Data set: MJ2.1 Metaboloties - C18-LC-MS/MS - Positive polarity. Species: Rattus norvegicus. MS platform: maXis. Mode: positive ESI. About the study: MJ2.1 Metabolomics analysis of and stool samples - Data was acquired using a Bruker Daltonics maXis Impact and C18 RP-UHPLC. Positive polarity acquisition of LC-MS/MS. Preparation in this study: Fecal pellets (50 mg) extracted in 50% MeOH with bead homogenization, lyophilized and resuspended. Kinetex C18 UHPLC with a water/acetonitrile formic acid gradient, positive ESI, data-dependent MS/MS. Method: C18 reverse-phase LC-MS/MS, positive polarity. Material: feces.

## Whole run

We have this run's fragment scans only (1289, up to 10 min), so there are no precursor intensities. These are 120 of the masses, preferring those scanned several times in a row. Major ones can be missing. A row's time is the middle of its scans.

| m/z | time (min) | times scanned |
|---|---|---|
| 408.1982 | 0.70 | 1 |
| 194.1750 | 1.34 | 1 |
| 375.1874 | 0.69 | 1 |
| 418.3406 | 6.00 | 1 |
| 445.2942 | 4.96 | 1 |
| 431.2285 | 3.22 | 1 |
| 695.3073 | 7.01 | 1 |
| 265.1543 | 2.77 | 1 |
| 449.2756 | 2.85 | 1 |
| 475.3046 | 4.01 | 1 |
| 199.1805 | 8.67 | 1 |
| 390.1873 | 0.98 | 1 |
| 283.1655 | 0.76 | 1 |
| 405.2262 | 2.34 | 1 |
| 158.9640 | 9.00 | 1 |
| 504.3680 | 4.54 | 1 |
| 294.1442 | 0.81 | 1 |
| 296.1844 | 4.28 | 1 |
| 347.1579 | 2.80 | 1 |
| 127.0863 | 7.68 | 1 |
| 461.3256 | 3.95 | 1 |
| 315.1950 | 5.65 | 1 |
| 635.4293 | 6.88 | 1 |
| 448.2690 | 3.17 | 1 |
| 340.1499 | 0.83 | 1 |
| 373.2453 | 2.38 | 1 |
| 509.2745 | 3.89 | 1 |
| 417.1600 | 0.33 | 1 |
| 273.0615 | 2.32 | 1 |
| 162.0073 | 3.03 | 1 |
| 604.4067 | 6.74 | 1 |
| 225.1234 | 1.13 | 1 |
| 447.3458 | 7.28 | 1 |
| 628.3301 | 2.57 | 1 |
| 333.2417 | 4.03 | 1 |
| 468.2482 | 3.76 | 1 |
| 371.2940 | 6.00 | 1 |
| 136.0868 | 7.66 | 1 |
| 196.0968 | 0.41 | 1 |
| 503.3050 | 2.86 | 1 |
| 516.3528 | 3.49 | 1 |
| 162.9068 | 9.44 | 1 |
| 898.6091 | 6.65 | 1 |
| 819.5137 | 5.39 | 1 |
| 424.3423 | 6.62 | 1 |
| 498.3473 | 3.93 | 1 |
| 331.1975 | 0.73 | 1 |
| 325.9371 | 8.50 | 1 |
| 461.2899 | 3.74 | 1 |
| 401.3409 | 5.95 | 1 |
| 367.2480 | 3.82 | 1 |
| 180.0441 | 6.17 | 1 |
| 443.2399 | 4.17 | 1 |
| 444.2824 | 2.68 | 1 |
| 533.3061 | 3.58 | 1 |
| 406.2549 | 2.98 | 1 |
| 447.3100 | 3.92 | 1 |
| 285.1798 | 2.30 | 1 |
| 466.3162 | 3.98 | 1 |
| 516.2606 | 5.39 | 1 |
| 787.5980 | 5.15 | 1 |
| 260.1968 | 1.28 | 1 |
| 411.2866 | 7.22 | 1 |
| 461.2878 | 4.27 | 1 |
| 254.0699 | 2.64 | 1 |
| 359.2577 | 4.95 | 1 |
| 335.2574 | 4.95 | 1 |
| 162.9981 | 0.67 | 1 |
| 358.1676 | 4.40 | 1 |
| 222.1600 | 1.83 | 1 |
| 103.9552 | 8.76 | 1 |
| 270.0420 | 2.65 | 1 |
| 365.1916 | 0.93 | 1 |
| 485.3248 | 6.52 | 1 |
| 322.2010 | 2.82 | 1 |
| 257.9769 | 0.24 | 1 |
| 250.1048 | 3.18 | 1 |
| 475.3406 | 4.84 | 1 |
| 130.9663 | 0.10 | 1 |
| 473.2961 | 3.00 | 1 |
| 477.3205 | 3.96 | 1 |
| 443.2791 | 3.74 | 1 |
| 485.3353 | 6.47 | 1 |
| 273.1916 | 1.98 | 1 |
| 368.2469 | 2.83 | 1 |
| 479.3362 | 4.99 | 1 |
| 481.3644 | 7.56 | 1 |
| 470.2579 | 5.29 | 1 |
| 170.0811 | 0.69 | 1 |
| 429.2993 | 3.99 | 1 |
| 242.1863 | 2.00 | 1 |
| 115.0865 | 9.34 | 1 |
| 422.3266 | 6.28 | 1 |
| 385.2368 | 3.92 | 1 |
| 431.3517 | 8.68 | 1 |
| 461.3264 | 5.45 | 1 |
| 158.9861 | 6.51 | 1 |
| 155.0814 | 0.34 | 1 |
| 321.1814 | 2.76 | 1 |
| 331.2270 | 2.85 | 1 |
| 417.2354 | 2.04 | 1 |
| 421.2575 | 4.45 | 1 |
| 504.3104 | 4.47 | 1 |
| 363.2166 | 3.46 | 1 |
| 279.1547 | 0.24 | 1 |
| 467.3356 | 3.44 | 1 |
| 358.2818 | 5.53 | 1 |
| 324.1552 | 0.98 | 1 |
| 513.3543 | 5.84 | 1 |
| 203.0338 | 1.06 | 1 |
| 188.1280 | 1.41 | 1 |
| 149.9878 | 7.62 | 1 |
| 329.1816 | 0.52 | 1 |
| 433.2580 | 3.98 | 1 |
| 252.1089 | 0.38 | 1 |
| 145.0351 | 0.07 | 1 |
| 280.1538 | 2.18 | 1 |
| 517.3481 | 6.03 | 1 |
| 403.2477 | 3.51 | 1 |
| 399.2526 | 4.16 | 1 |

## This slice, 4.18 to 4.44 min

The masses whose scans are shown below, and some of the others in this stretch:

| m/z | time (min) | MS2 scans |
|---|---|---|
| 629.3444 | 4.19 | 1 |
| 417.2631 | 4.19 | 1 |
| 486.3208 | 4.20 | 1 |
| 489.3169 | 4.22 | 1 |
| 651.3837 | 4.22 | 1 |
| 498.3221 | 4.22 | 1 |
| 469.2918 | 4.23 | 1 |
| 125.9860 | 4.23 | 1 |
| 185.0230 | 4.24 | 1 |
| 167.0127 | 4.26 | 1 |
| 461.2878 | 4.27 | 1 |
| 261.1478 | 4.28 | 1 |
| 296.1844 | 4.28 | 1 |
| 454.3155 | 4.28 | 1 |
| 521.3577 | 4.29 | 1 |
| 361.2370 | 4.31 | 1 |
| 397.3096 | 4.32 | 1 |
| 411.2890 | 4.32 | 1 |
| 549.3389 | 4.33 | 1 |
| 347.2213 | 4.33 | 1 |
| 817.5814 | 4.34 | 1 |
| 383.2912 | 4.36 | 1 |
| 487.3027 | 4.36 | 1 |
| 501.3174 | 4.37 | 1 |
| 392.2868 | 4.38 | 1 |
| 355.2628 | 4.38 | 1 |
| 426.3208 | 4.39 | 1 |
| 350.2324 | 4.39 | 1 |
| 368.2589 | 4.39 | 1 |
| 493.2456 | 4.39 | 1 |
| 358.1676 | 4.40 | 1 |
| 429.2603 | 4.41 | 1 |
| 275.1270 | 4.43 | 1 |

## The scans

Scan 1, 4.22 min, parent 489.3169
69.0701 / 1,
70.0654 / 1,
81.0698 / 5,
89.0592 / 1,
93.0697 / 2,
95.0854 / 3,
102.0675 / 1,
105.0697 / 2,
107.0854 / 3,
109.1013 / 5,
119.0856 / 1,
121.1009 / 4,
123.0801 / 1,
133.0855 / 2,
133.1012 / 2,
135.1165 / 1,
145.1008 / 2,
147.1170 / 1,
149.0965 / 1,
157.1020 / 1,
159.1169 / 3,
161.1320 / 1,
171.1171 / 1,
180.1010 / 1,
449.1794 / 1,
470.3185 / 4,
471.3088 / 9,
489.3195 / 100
Tentative formulas, best first: C24H45N2O8+ 0.80. Top candidate: [M+H]+ of C24H44N2O8. Assuming C24H45N2O8+: fragments: 471.3088 C24H43N2O7+, 180.1010 C10H14NO2+, 171.1171 C13H15+, 161.1320 C12H17+, 159.1169 C12H15+, 157.1020 C12H13+, 149.0965 C10H13O+, 147.1170 C11H15+, 145.1008 C11H13+, 135.1165 C10H15+, 133.1012 C10H13+, 133.0855 C6H13O3+, 123.0801 C8H11O+, 121.1009 C9H13+, 119.0856 C9H11+, 109.1013 C8H13+, 107.0854 C8H11+, 105.0697 C8H9+, 95.0854 C7H11+, 93.0697 C7H9+, 89.0592 C4H9O2+, 81.0698 C6H9+, 70.0654 C4H8N+, 69.0701 C5H9+. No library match.

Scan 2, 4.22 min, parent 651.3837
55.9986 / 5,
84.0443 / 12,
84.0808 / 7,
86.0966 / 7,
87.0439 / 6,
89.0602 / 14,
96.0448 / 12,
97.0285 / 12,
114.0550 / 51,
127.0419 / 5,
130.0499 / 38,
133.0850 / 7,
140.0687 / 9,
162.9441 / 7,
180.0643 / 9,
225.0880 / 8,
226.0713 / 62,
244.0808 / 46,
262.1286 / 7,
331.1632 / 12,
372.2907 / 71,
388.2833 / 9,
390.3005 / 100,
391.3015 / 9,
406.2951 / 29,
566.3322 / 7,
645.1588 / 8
By mass alone: 130.0499 C5H8NO3+, 114.0550 C5H8NO2+, 97.0285 C5H5O2+, 96.0448 C5H6NO+, 89.0602 C4H9O2+, 87.0439 C4H7O2+, 86.0966 C5H12N+, 84.0808 C5H10N+, 84.0443 C4H6NO+. Tentative formulas, best first: C34H55N2O10+ 0.14. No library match.

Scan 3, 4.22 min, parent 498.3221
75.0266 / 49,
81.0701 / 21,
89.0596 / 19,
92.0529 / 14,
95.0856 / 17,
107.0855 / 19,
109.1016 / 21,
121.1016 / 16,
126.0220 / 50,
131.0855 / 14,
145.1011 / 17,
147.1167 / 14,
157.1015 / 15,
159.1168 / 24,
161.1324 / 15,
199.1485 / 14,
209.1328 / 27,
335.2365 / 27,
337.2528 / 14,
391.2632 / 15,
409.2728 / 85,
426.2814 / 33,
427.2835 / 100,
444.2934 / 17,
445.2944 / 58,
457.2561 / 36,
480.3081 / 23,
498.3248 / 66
C27H48NO5S+; most likely C27H47NO5S as [M+H]+. No structure assigned. (p = 0.82). Class: Steroids and steroid derivatives. This scan alone may not settle the call.
Candidates for C27H47NO5S [M+H]+, with the chance of each: CC(CCC(=O)NCCS(C)=O)C1CCC2C3C(O)CC4CC(O)CCC4(C)C3CC(O)C12C: 0.15; CC(CCC(=O)NCCS(C)=O)C1CCC2C3C(O)C(O)C4CC(O)CCC4(C)C3CCC12C (in silico): 0.09; not listed: 0.76
Annotated peaks: 75.0266 C3H7S+; 81.0701 C6H9+; 92.0529 C3H10NS+; 95.0856 C7H11+; 107.0855 C8H11+; 109.1016 C8H13+; 121.1016 C9H13+; 126.0220 C2H8NO3S+; 131.0855 C10H11+; 145.1011 C11H13+; 147.1167 C11H15+; 157.1015 C12H13+; 159.1168 C12H15+; 161.1324 C12H17+; 199.1485 C15H19+; 209.1328 C16H17+; 335.2365 C24H31O+; 337.2528 C24H33O+; 426.2814 C27H40NOS+; 444.2934 C27H42NO2S+ loss of 3 H2O; 498.3248 C27H48NO5S+ precursor

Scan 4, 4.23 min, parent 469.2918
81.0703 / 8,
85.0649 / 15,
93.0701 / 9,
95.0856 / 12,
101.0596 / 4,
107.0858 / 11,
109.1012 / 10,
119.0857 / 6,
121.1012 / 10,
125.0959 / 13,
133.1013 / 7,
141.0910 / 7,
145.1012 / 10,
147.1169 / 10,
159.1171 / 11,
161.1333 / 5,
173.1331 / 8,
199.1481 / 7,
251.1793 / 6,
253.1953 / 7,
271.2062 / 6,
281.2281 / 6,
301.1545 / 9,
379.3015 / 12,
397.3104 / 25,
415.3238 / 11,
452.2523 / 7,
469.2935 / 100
C27H42NaO5+; most likely C27H42O5 as [M+Na]+. No structure assigned. This scan alone may not settle the call. (p = 0.87).
Annotated peaks: 81.0703 C6H9+; 85.0649 C5H9O+; 93.0701 C7H9+; 95.0856 C7H11+; 101.0596 C5H9O2+; 107.0858 C8H11+; 109.1012 C8H13+; 119.0857 C9H11+; 121.1012 C9H13+; 125.0959 C8H13O+; 133.1013 C10H13+; 141.0910 C8H13O2+; 145.1012 C11H13+; 147.1169 C11H15+; 159.1171 C12H15+; 161.1333 C12H17+; 173.1331 C13H17+; 199.1481 C15H19+; 251.1793 C19H23+; 253.1953 C19H25+; 271.2062 C19H27O+; 469.2935 C27H42NaO5+ precursor

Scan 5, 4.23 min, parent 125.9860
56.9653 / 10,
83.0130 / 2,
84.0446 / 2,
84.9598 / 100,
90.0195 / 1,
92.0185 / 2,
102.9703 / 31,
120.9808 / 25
Probably not a sample metabolite as such: calcium adduct ion, CaC3H4NO2+. (p = 0.65)

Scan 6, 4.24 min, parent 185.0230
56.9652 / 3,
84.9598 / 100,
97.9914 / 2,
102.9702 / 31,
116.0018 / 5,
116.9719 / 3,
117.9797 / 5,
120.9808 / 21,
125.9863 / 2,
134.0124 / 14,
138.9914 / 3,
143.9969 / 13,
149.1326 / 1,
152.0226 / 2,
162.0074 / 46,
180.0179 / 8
Probably not a sample metabolite as such: calcium adduct ion, CaC5H9N2O3+. (p = 0.93)

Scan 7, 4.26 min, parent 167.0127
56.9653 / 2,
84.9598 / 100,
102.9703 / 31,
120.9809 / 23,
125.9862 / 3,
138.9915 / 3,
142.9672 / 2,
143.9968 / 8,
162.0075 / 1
Reads as inorganic or metal-containing ion. (p = 0.80)

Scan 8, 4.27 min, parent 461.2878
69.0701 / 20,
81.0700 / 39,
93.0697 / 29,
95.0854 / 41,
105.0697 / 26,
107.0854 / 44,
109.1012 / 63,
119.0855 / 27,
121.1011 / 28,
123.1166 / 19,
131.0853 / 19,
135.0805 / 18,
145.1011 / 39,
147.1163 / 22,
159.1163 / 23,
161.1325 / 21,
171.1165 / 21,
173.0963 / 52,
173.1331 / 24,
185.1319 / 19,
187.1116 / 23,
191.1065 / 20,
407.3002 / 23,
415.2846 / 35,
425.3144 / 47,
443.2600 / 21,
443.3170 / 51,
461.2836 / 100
By mass alone: 173.1331 C13H17+, 171.1165 C13H15+, 161.1325 C12H17+, 159.1163 C12H15+, 147.1163 C11H15+, 145.1011 C11H13+, 135.0805 C9H11O+, 131.0853 C10H11+, 123.1166 C9H15+, 121.1011 C9H13+, 119.0855 C9H11+, 109.1012 C8H13+, 107.0854 C8H11+, 105.0697 C8H9+, 95.0854 C7H11+, 93.0697 C7H9+, 81.0700 C6H9+, 69.0701 C5H9+. Formula: undetermined. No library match.

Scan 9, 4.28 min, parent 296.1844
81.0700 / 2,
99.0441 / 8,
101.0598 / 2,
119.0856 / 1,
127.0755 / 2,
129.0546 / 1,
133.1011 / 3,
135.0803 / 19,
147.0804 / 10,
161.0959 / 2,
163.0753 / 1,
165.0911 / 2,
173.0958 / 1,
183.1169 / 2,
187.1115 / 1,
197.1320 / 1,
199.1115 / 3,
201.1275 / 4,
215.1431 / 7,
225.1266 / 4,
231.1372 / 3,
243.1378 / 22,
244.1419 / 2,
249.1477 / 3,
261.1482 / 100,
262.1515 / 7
Best ion formula, uncertain: C16H26NO4+. (p = 0.52).
Annotated peaks: 99.0441 C5H7O2+; 135.0803 C9H11O+; 147.0804 C10H11O+; 215.1431 C15H19O+; 243.1378 C16H19O2+ loss of 2 H2O + NH3; 261.1482 C16H21O3+ loss of H2O + NH3

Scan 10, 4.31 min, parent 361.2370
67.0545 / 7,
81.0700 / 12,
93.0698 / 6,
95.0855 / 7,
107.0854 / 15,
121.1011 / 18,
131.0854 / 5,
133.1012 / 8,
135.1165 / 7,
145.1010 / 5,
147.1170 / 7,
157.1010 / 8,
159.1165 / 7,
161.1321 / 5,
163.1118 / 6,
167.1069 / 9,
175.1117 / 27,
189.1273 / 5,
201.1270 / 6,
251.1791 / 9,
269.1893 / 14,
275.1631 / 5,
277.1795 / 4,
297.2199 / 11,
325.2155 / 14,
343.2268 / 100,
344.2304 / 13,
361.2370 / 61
C22H33O4+; most likely C22H32O4 as [M+H]+. No structure assigned. (p = 0.94). Class: Steroids and steroid derivatives.
Candidates for C22H32O4 [M+H]+, with the chance of each: 9alpha-hydroxy-3-oxo-23,24-bisnorchol-4-en-22-oate, CC(C(=O)O)C1CCC2C3CCC4=CC(=O)CCC4(C)C3(O)CCC12C: 0.06; CC(C(=O)O)C1CCC2C3CCC4CC5CCC4(C)C3(O5)C(=O)CC12C: 0.04; CC(C(=O)O)C1CCC2C3=CC(=O)C4CC(O)CCC4(C)C3CCC21C (in silico): 0.03; not listed: 0.87
Annotated peaks: 67.0545 C5H7+; 81.0700 C6H9+; 93.0698 C7H9+; 95.0855 C7H11+; 107.0854 C8H11+; 121.1011 C9H13+; 131.0854 C10H11+; 133.1012 C10H13+; 135.1165 C10H15+; 145.1010 C11H13+; 147.1170 C11H15+; 157.1010 C12H13+; 159.1165 C12H15+; 161.1321 C12H17+; 163.1118 C11H15O+; 167.1069 C10H15O2+; 175.1117 C12H15O+; 189.1273 C13H17O+; 201.1270 C14H17O+; 251.1791 C19H23+; 269.1893 C19H25O+ loss of C3H8O3; 275.1631 C17H23O3+ loss of C5H10O; 277.1795 C17H25O3+ loss of C5H8O; 297.2199 C21H29O+ loss of CH2O2 + H2O; 325.2155 C22H29O2+ loss of 2 H2O; 343.2268 C22H31O3+ loss of H2O; 361.2370 C22H33O4+ precursor

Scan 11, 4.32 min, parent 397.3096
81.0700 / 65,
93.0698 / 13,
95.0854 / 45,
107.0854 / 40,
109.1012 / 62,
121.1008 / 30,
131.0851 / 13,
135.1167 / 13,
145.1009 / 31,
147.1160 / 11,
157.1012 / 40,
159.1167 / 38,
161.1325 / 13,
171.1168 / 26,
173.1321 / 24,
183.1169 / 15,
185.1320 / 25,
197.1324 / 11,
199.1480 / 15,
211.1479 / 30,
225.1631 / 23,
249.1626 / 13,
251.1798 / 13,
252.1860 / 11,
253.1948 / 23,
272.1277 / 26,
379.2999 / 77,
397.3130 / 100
Neutral losses: H2O to 379.2999. By mass alone: 173.1321 C13H17+, 171.1168 C13H15+, 161.1325 C12H17+, 159.1167 C12H15+, 157.1012 C12H13+, 147.1160 C11H15+, 145.1009 C11H13+, 135.1167 C10H15+, 131.0851 C10H11+, 121.1008 C9H13+, 109.1012 C8H13+, 107.0854 C8H11+, 95.0854 C7H11+, 93.0698 C7H9+, 81.0700 C6H9+. Formula: undetermined. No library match.

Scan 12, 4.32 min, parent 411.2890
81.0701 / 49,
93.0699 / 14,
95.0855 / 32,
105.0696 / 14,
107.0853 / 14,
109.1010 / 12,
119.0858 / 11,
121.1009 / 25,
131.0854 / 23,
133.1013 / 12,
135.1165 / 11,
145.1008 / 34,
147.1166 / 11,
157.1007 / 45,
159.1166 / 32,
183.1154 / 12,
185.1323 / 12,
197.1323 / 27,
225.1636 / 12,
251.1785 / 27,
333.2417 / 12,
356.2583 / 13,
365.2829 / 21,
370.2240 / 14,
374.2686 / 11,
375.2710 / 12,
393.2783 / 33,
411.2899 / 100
Neutral losses: H2O to 393.2783, CH2O2 to 365.2829, C6H6 to 333.2417. By mass alone: 159.1166 C12H15+, 157.1007 C12H13+, 147.1166 C11H15+, 145.1008 C11H13+, 135.1165 C10H15+, 133.1013 C10H13+, 131.0854 C10H11+, 121.1009 C9H13+, 119.0858 C9H11+, 109.1010 C8H13+, 107.0853 C8H11+, 105.0696 C8H9+, 95.0855 C7H11+, 93.0699 C7H9+, 81.0701 C6H9+. Formula: undetermined. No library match.

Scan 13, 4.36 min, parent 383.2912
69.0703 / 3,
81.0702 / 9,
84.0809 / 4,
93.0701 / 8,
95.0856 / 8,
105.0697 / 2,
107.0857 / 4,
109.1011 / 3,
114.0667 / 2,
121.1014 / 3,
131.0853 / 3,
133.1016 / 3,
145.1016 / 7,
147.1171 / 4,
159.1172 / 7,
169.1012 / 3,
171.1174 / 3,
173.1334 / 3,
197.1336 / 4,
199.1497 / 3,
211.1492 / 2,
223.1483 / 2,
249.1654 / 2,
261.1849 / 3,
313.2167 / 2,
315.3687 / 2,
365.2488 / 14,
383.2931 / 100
By mass alone: 171.1174 C13H15+, 169.1012 C13H13+, 159.1172 C12H15+, 147.1171 C11H15+, 145.1016 C11H13+, 133.1016 C10H13+, 131.0853 C10H11+, 121.1014 C9H13+, 109.1011 C8H13+, 107.0857 C8H11+, 105.0697 C8H9+, 95.0856 C7H11+, 93.0701 C7H9+, 84.0809 C5H10N+, 81.0702 C6H9+, 69.0703 C5H9+. Commonly read as 84.0809 (lysine or pipecolate immonium), though other structures fit. Formula: undetermined. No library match.

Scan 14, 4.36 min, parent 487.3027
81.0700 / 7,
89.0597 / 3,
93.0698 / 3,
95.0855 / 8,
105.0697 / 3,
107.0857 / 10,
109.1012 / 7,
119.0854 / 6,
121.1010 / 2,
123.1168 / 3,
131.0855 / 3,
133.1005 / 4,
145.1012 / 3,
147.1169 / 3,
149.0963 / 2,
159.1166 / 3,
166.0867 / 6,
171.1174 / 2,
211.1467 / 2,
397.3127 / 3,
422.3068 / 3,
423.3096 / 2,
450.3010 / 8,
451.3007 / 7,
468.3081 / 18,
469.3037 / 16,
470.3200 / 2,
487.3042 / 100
Best ion formula, uncertain: C27H44NaO6+. (p = 0.55).
Annotated peaks: 81.0700 C6H9+; 93.0698 C7H9+; 95.0855 C7H11+; 105.0697 C8H9+; 107.0857 C8H11+; 109.1012 C8H13+; 119.0854 C9H11+; 121.1010 C9H13+; 123.1168 C9H15+; 131.0855 C10H11+; 133.1005 C10H13+; 145.1012 C11H13+; 147.1169 C11H15+; 149.0963 C10H13O+; 159.1166 C12H15+; 171.1174 C13H15+; 487.3042 C27H44NaO6+ precursor

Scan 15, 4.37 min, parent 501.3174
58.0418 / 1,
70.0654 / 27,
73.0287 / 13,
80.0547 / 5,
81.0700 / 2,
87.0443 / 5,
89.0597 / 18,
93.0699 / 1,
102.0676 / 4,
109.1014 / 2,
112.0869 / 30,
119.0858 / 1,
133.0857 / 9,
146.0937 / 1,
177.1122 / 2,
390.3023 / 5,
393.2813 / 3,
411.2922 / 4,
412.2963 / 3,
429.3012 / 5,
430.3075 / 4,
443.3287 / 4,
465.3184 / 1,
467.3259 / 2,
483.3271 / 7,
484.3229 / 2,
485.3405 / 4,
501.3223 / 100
By mass alone: 112.0869 C5H10N3+, 109.1014 C8H13+, 89.0597 C4H9O2+, 87.0443 C4H7O2+, 81.0700 C6H9+, 73.0287 C3H5O2+, 70.0654 C4H8N+. Commonly read as 89.0597 (polyethylene glycol unit), 70.0654 (proline immonium), though other structures fit. Formula: undetermined. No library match.

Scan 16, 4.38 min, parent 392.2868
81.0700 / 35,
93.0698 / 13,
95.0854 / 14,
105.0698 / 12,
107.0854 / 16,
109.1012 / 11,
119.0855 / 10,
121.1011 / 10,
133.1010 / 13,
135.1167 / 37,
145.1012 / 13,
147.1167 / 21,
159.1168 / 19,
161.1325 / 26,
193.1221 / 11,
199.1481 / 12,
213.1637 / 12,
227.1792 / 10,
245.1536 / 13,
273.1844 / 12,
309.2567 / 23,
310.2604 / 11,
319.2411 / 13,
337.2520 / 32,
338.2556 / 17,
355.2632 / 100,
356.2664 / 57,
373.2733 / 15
C24H39O4+; most likely C24H38O4 as [M+H]+. No structure assigned. (p = 0.70) Class: Steroids and steroid derivatives. What was isolated is the M+1 isotope of that ion.

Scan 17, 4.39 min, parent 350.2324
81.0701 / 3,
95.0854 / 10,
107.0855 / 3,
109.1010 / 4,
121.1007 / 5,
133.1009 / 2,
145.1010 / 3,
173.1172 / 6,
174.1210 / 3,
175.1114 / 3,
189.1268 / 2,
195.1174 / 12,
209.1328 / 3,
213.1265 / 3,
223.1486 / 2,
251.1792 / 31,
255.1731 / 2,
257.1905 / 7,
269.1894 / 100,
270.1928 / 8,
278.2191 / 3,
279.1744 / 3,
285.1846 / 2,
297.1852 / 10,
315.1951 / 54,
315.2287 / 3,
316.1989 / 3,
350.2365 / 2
[M+NH4]+ of C20H28O4; a weak lead is CC(C)(O)c1ccc2c(c1)C(O)CC1C(C)(C(=O)O)CCCC21C or something close to it. (p = 0.63).
Candidates for C20H28O4 [M+NH4]+, with the chance of each: CC(C)(O)c1ccc2c(c1)C(O)CC1C(C)(C(=O)O)CCCC21C: 0.27; CC(CO)c1ccc2c(c1)C(O)CC1C(C)(C(=O)O)CCCC21C: 0.12; 1beta,7beta-Dihydroxydehydroabietic acid, CC(C)c1ccc2c(c1)C(O)CC1C(C)(C(=O)O)CCC(O)C21C: 0.05; CC(C)(O)c1ccc2c(c1)CCC1C(C)(C(=O)O)CCC(O)C21C: 0.03; CC(O)(CO)c1ccc2c(c1)CCC1C(C)(C(=O)O)CCCC21C: 0.03; not listed: 0.50
Annotated peaks: 95.0854 C7H11+; 121.1007 C9H13+; 173.1172 C9H17O3+; 251.1792 C19H23+; 257.1905 C18H25O+ loss of C2H7NO3; 269.1894 C19H25O+; 297.1852 C20H25O2+ loss of 2 H2O + NH3; 315.1951 C20H27O3+ loss of H2O + NH3; 350.2365 C20H32NO4+ precursor

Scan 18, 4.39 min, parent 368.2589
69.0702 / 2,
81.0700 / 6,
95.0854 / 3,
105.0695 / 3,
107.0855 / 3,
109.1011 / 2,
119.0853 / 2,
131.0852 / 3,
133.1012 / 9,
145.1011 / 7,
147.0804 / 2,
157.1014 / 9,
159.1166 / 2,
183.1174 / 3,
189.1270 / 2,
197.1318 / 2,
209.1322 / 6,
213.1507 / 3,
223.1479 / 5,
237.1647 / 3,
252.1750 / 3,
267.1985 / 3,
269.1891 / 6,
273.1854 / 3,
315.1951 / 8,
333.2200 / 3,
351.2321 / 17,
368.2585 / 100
Best ion formula, uncertain: C24H34NO2+. (p = 0.57).
Annotated peaks: 69.0702 C5H9+; 81.0700 C6H9+; 95.0854 C7H11+; 105.0695 C8H9+; 107.0855 C8H11+; 109.1011 C8H13+; 119.0853 C9H11+; 131.0852 C10H11+; 133.1012 C10H13+; 145.1011 C11H13+; 147.0804 C10H11O+; 157.1014 C12H13+; 159.1166 C12H15+; 183.1174 C14H15+; 189.1270 C13H17O+; 197.1318 C15H17+; 209.1322 C16H17+; 213.1507 C15H19N+•; 223.1479 C17H19+; 237.1647 C18H21+; 252.1750 C18H22N+; 267.1985 C19H25N+•; 269.1891 C19H25O+ loss of C5H9NO; 273.1854 C18H25O2+ loss of C6H9N; 333.2200 C24H29O+ loss of H2O + NH3; 351.2321 C24H31O2+ loss of NH3; 368.2585 C24H34NO2+ precursor

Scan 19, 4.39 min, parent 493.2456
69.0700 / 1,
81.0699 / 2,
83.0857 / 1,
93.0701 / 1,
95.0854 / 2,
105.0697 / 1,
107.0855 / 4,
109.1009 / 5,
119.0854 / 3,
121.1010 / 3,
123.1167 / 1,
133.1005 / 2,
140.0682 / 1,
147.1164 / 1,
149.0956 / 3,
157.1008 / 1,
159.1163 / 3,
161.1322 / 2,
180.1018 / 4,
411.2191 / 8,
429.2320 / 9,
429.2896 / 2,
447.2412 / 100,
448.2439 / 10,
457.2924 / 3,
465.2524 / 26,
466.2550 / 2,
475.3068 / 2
Neutral losses: CO to 465.2524, CH2O2 to 447.2412. Tentative formulas, best first: C32H33N2O3+ 0.12. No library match.

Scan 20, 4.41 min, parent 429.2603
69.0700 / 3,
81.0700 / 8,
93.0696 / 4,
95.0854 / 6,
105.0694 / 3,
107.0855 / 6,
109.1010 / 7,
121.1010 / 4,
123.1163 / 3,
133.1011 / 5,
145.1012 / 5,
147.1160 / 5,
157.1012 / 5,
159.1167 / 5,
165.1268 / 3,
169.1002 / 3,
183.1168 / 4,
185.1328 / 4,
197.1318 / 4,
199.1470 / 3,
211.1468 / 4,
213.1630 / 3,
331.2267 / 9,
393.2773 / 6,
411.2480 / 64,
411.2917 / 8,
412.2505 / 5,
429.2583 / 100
By mass alone: 159.1167 C12H15+, 157.1012 C12H13+, 147.1160 C11H15+, 145.1012 C11H13+, 133.1011 C10H13+, 121.1010 C9H13+, 109.1010 C8H13+, 107.0855 C8H11+, 95.0854 C7H11+, 93.0696 C7H9+, 81.0700 C6H9+, 69.0700 C5H9+. Tentative formulas, best first: C21H37N2O7+ 0.30. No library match.

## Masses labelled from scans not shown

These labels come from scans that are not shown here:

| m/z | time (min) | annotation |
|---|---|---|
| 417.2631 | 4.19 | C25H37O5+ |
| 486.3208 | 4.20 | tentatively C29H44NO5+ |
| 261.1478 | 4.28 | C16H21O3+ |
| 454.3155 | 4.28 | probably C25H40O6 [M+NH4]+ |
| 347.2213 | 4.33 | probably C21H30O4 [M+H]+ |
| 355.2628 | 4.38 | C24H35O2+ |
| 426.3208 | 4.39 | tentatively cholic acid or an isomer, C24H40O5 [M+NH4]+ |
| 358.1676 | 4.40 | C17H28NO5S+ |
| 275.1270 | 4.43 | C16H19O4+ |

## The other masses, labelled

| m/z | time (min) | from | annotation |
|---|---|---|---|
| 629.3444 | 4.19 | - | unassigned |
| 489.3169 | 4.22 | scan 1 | unassigned |
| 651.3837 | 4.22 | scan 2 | unassigned |
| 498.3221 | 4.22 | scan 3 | probably C27H47NO5S [M+H]+ |
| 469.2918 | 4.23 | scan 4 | probably C27H42O5 [M+Na]+ |
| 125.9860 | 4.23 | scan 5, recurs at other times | probably a calcium adduct ion (perhaps background, or a peak's tail) |
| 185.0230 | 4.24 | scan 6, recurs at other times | probably a calcium adduct ion (perhaps background, or a peak's tail) |
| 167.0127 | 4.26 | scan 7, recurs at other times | probably an inorganic or metal-containing ion (perhaps background, or a peak's tail) |
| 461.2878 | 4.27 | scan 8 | unassigned |
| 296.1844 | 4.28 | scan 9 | tentatively C16H26NO4+ |
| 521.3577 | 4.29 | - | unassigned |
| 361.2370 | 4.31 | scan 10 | probably C22H32O4 [M+H]+ |
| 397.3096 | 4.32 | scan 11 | unassigned |
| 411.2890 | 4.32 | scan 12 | unassigned |
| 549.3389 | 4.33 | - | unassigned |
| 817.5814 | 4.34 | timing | probably [2M+H]+ of the molecule that gives 426.3208 (tentatively cholic acid or an isomer) |
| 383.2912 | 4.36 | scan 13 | unassigned |
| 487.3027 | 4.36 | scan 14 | tentatively C27H44NaO6+ |
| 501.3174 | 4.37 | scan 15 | unassigned |
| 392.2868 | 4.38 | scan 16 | perhaps an isotope peak of C24H39O4+ |
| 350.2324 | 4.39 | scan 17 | tentatively CC(C)(O)c1ccc2c(c1)C(O)CC1C(C)(C(=O)O)CCCC21C or an isomer, C20H28O4 [M+NH4]+ |
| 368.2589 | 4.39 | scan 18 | tentatively C24H34NO2+ |
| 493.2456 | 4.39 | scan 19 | unassigned |
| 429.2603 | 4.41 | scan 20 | unassigned |

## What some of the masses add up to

- At 4.39 min, 2 masses probably come from one molecule, tentatively cholic acid or an isomer (C24H40O5): 426.3208 [M+NH4]+ and 817.5814 [2M+H]+.